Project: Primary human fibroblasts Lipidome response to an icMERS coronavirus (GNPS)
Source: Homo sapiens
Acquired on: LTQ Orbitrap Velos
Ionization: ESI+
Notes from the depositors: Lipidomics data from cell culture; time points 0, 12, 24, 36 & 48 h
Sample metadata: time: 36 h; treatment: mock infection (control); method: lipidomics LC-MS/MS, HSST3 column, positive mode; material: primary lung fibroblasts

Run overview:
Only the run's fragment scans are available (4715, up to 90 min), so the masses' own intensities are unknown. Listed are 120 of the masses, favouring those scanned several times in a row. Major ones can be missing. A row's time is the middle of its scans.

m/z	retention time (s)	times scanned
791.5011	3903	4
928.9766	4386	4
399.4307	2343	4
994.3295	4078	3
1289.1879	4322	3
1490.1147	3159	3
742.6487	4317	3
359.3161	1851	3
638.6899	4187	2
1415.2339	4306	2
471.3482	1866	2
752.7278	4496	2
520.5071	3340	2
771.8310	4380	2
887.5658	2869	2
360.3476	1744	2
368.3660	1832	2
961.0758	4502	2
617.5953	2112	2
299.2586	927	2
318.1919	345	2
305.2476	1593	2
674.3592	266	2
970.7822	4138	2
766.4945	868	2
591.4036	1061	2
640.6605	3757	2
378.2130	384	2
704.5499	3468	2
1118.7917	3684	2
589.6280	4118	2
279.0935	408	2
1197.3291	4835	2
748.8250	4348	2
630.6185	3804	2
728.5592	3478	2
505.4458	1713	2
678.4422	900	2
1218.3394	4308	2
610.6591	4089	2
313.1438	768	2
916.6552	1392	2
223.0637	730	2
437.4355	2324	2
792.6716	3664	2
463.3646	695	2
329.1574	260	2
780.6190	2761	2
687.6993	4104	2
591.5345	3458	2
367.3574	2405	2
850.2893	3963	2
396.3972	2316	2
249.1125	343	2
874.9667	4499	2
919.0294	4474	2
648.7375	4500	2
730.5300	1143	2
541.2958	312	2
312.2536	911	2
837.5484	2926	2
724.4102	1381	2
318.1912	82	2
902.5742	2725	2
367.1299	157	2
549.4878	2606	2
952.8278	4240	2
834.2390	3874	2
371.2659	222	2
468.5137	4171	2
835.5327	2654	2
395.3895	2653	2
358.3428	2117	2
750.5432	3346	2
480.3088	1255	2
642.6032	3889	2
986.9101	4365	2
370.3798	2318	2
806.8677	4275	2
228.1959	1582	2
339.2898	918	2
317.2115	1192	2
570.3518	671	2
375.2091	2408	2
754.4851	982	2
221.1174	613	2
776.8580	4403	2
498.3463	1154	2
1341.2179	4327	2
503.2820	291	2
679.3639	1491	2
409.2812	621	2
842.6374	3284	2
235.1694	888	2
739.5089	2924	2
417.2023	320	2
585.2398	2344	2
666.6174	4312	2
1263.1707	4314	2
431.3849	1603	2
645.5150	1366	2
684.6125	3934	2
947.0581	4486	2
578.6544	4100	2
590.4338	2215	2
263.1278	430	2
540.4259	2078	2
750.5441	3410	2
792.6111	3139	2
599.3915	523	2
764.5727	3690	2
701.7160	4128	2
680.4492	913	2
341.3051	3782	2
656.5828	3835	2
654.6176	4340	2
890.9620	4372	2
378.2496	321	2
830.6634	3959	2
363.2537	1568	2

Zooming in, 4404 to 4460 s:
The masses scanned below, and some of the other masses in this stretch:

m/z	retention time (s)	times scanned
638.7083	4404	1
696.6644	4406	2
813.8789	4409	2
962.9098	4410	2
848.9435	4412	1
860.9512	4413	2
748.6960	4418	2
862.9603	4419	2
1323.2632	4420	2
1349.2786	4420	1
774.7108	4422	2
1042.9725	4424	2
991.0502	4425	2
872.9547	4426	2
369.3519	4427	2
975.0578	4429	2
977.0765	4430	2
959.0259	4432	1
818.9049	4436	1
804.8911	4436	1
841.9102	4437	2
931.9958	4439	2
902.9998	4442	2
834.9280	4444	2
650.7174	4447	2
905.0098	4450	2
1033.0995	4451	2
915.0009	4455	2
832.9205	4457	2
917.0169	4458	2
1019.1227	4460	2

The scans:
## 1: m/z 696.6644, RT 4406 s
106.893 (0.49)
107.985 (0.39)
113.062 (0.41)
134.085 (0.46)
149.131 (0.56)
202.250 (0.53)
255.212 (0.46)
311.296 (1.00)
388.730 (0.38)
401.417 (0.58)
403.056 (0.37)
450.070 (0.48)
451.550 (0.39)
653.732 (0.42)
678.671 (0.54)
Ion formula probably C47H86NO2+.

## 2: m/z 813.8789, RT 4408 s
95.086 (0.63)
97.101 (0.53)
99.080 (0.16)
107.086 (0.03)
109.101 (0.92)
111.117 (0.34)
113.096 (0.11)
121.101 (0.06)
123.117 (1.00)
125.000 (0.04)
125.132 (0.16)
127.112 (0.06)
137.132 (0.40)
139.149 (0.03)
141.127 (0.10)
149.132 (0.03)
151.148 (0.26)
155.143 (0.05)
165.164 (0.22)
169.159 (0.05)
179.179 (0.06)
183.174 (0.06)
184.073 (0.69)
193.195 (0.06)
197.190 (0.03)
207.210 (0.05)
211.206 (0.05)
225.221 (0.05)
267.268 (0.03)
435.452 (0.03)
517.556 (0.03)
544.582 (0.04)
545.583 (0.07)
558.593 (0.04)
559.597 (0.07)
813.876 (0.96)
Fragments with one fitting formula: 165.164 C12H21+, 151.148 C11H19+, 137.132 C10H17+, 125.132 C9H17+, 123.117 C9H15+, 121.101 C9H13+, 111.117 C8H15+, 109.101 C8H13+, 97.101 C7H13+, 95.086 C7H11+. No confident formula. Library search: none.

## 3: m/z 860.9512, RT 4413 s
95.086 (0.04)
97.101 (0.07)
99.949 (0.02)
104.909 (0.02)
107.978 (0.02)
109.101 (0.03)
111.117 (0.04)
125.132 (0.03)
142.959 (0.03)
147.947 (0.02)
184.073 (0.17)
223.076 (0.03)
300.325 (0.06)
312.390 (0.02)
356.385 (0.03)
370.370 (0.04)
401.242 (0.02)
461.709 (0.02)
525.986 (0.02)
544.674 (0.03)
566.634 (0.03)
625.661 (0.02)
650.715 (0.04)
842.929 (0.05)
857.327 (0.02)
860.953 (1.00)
Fragments with one fitting formula: 125.132 C9H17+, 111.117 C8H15+, 109.101 C8H13+, 97.101 C7H13+, 95.086 C7H11+. No confident formula. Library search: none.

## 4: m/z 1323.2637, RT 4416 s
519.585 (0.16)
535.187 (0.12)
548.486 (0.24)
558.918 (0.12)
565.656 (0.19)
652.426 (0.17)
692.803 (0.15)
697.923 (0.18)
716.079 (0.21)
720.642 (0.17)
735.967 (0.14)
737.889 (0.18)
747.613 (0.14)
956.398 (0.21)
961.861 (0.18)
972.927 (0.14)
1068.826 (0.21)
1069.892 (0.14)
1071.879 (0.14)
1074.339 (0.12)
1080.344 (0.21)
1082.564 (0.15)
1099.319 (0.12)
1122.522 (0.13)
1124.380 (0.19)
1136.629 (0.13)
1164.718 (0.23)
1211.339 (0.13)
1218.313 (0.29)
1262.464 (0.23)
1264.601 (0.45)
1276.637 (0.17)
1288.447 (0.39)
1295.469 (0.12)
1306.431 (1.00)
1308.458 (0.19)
Ion formula probably C90H164NO4+. This ion alone may not settle the call. Much of the strong signal is not assigned to this ion.

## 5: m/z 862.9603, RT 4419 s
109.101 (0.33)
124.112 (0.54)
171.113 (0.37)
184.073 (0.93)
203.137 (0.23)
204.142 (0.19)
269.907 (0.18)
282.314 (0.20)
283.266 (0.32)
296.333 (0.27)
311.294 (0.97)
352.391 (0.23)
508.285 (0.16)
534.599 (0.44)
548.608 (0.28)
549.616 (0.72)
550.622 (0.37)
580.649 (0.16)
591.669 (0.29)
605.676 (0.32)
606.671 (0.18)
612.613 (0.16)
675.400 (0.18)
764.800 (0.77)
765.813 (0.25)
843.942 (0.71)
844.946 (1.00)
Precursor loses H2O to 844.946. Fragments with one fitting formula: 124.112 C8H14N+, 109.101 C8H13+. No confident formula. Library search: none.

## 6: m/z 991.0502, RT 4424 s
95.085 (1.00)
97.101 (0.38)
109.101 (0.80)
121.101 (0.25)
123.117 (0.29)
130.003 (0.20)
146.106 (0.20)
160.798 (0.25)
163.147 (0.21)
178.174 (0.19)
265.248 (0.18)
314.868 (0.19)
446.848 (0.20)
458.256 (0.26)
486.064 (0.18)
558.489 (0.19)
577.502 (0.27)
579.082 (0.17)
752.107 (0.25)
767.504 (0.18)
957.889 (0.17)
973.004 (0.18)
Fragments with one fitting formula: 163.147 C12H19+, 123.117 C9H15+, 121.101 C9H13+, 109.101 C8H13+, 97.101 C7H13+, 95.085 C7H11+. No confident formula. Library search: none.

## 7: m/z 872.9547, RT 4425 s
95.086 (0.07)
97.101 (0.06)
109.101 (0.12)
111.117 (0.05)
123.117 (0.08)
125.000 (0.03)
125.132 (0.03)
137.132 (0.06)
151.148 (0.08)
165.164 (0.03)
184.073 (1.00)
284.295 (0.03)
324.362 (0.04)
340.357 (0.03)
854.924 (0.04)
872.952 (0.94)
Fragments with one fitting formula: 151.148 C11H19+, 137.132 C10H17+, 123.117 C9H15+, 109.101 C8H13+, 97.101 C7H13+, 95.086 C7H11+. No confident formula. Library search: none.

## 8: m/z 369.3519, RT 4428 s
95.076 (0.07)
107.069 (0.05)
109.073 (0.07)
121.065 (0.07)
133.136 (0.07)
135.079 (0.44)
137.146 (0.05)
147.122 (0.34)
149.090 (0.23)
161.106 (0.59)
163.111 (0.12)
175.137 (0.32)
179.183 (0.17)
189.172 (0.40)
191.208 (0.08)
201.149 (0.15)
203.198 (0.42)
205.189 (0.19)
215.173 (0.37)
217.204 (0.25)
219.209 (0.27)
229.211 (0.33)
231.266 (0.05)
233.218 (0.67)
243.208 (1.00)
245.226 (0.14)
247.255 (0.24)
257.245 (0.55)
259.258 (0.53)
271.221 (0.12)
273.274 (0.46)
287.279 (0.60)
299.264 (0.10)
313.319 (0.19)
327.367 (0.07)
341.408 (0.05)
Ion formula probably C27H45+. A better scan would help confirm this. Much of the strong signal is not assigned to this ion.

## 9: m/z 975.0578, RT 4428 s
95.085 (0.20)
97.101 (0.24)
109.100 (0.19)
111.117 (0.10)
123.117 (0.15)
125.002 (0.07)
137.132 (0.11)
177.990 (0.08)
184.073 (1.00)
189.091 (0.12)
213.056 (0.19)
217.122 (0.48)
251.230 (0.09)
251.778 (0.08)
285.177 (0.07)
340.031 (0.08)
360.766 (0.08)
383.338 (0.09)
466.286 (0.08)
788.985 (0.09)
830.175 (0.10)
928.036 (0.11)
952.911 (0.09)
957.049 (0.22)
Precursor loses H2O to 957.049. Fragments with one fitting formula: 137.132 C10H17+, 123.117 C9H15+, 111.117 C8H15+, 97.101 C7H13+, 95.085 C7H11+. No confident formula. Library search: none.

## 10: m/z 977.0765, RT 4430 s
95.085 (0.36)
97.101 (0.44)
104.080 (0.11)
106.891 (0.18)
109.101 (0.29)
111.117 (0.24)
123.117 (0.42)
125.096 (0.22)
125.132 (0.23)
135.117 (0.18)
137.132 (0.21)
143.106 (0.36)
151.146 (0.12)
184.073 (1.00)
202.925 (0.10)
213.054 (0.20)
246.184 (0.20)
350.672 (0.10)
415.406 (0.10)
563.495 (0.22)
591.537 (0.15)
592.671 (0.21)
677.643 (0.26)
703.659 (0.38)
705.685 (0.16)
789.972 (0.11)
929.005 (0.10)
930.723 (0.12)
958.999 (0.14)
Fragments with one fitting formula: 137.132 C10H17+, 135.117 C10H15+, 125.132 C9H17+, 123.117 C9H15+, 111.117 C8H15+, 109.101 C8H13+, 97.101 C7H13+, 95.085 C7H11+. No confident formula. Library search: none.

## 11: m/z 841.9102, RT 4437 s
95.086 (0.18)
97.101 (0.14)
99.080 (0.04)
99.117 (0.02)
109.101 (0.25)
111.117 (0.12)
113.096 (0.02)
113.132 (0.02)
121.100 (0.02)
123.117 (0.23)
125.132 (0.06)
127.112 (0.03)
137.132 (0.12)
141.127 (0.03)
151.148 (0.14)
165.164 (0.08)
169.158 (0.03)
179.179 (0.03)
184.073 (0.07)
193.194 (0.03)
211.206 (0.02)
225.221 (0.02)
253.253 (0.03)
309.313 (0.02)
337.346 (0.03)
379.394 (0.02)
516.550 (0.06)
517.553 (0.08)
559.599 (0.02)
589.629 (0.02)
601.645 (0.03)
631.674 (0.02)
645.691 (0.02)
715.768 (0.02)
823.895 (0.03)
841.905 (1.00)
Fragments with one fitting formula: 165.164 C12H21+, 151.148 C11H19+, 137.132 C10H17+, 125.132 C9H17+, 123.117 C9H15+, 121.100 C9H13+, 113.132 C8H17+, 111.117 C8H15+, 109.101 C8H13+, 99.117 C7H15+, 97.101 C7H13+, 95.086 C7H11+. No confident formula. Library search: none.

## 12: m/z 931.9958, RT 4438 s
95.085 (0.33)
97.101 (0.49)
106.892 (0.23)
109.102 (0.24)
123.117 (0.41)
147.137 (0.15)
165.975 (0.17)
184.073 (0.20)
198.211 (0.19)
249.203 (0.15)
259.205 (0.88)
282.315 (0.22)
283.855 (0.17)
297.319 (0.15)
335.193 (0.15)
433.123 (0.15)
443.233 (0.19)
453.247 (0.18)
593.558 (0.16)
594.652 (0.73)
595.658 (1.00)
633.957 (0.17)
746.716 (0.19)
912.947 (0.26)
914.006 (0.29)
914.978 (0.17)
Fragments with one fitting formula: 147.137 C8H19O2+, 123.117 C9H15+, 109.102 C8H13+, 97.101 C7H13+, 95.085 C7H11+. No confident formula. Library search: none.

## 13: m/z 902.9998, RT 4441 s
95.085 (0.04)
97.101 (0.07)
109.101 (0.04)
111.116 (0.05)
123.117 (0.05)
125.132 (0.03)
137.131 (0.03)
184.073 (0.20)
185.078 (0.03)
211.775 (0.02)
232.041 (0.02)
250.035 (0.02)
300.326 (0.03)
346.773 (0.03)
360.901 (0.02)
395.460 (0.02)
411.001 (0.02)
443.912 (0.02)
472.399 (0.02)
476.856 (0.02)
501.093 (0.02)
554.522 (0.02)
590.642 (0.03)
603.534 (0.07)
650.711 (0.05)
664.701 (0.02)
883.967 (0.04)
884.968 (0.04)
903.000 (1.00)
Fragments with one fitting formula: 125.132 C9H17+, 123.117 C9H15+, 111.116 C8H15+, 109.101 C8H13+, 97.101 C7H13+, 95.085 C7H11+. No confident formula. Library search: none.

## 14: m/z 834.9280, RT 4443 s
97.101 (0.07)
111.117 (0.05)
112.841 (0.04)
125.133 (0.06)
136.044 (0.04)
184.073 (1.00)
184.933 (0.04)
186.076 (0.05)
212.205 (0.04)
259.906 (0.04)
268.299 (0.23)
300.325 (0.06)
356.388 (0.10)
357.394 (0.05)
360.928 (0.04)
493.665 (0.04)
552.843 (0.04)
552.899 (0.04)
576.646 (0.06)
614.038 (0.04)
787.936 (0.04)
Fragments with one fitting formula: 125.133 C9H17+, 97.101 C7H13+. No confident formula. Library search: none.

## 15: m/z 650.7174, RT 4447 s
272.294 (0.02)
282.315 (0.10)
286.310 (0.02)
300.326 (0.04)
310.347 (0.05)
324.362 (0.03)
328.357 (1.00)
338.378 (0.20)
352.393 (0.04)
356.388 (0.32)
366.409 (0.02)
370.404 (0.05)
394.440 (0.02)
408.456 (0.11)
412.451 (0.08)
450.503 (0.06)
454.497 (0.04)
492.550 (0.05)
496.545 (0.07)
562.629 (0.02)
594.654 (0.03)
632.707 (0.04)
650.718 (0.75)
Ion formula probably C44H92NO+.
Peak formulas, by exact mass:
  282.315 C19H40N+
  300.326 C19H42NO+
  310.347 C21H44N+
  328.357 C21H46NO+
  338.378 C23H48N+
  352.393 C24H50N+
  356.388 C23H50NO+
  370.404 C24H52NO+
  408.456 C28H58N+
  412.451 C27H58NO+
  450.503 C31H64N+
  454.497 C30H64NO+
  492.550 C34H70N+
  496.545 C33H70NO+
  650.718 precursor

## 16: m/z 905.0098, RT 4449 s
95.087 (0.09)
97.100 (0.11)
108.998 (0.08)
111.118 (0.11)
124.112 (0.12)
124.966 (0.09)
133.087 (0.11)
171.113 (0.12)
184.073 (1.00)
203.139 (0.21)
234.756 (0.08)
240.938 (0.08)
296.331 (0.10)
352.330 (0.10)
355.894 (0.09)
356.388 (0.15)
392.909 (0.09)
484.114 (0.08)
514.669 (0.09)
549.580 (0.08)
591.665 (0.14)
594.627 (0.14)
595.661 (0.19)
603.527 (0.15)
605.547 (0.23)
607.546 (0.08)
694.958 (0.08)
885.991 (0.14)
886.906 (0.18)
Fragments with one fitting formula: 133.087 C6H13O3+, 124.112 C8H14N+, 111.118 C8H15+, 97.100 C7H13+. No confident formula. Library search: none.

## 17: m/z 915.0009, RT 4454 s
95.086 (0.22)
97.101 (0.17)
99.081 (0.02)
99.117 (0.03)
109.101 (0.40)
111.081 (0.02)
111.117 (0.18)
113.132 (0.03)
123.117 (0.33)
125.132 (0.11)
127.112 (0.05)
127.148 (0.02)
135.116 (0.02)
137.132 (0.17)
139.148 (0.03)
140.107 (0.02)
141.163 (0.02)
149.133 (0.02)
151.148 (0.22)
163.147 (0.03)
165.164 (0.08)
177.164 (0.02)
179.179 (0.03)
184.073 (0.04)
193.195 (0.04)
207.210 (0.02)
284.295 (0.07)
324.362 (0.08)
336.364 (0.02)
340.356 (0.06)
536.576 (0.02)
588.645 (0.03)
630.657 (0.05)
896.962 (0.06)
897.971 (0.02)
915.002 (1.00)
Fragments with one fitting formula: 165.164 C12H21+, 163.147 C12H19+, 151.148 C11H19+, 139.148 C10H19+, 137.132 C10H17+, 125.132 C9H17+, 123.117 C9H15+, 113.132 C8H17+, 111.117 C8H15+, 111.081 C7H11O+, 109.101 C8H13+, 99.117 C7H15+, 97.101 C7H13+, 95.086 C7H11+. No confident formula. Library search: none.

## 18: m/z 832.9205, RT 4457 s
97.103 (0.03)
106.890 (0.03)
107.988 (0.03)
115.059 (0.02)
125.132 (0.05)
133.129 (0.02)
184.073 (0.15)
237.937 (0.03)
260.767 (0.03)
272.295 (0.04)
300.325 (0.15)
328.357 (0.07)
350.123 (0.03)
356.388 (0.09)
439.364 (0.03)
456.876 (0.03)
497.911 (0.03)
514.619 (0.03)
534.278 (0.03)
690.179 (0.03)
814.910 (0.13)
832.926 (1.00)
Precursor loses H2O to 814.910. Fragments with one fitting formula: 125.132 C9H17+. No confident formula. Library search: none.

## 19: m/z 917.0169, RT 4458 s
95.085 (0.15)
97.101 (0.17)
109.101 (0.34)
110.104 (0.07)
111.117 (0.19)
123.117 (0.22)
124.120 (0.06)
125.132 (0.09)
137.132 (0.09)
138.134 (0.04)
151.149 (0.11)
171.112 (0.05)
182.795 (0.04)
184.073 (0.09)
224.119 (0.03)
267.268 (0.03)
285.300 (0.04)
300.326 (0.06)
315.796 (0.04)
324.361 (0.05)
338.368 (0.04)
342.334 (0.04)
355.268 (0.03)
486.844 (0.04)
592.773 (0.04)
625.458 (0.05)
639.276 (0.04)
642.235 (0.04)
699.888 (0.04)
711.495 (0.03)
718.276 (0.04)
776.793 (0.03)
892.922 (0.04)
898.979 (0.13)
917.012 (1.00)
Fragments with one fitting formula: 151.149 C11H19+, 137.132 C10H17+, 125.132 C9H17+, 123.117 C9H15+, 111.117 C8H15+, 109.101 C8H13+, 97.101 C7H13+, 95.085 C7H11+. No confident formula. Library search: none.

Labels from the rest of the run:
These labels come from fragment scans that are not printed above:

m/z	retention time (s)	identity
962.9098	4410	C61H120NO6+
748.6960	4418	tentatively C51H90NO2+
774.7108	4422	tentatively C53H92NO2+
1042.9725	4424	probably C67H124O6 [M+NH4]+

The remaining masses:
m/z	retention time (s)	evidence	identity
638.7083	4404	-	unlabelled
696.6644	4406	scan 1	tentatively C47H86NO2+
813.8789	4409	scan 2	unlabelled
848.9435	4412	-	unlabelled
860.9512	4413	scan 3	unlabelled
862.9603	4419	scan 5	unlabelled
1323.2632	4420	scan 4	tentatively C90H164NO4+ (the spectrum may be mixed)
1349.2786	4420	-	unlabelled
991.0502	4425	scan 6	unlabelled
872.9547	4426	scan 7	unlabelled
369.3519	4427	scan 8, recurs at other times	tentatively C27H45+ (the spectrum may be mixed) (perhaps background, or a peak's tail)
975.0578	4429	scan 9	unlabelled
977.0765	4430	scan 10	unlabelled
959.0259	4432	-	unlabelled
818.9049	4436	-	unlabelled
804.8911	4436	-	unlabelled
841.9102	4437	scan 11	unlabelled
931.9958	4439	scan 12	unlabelled
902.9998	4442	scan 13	unlabelled
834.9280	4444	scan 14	unlabelled
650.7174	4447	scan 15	tentatively C44H92NO+
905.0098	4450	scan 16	unlabelled
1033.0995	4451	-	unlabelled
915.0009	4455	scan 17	unlabelled
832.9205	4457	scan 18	unlabelled
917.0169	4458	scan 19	unlabelled
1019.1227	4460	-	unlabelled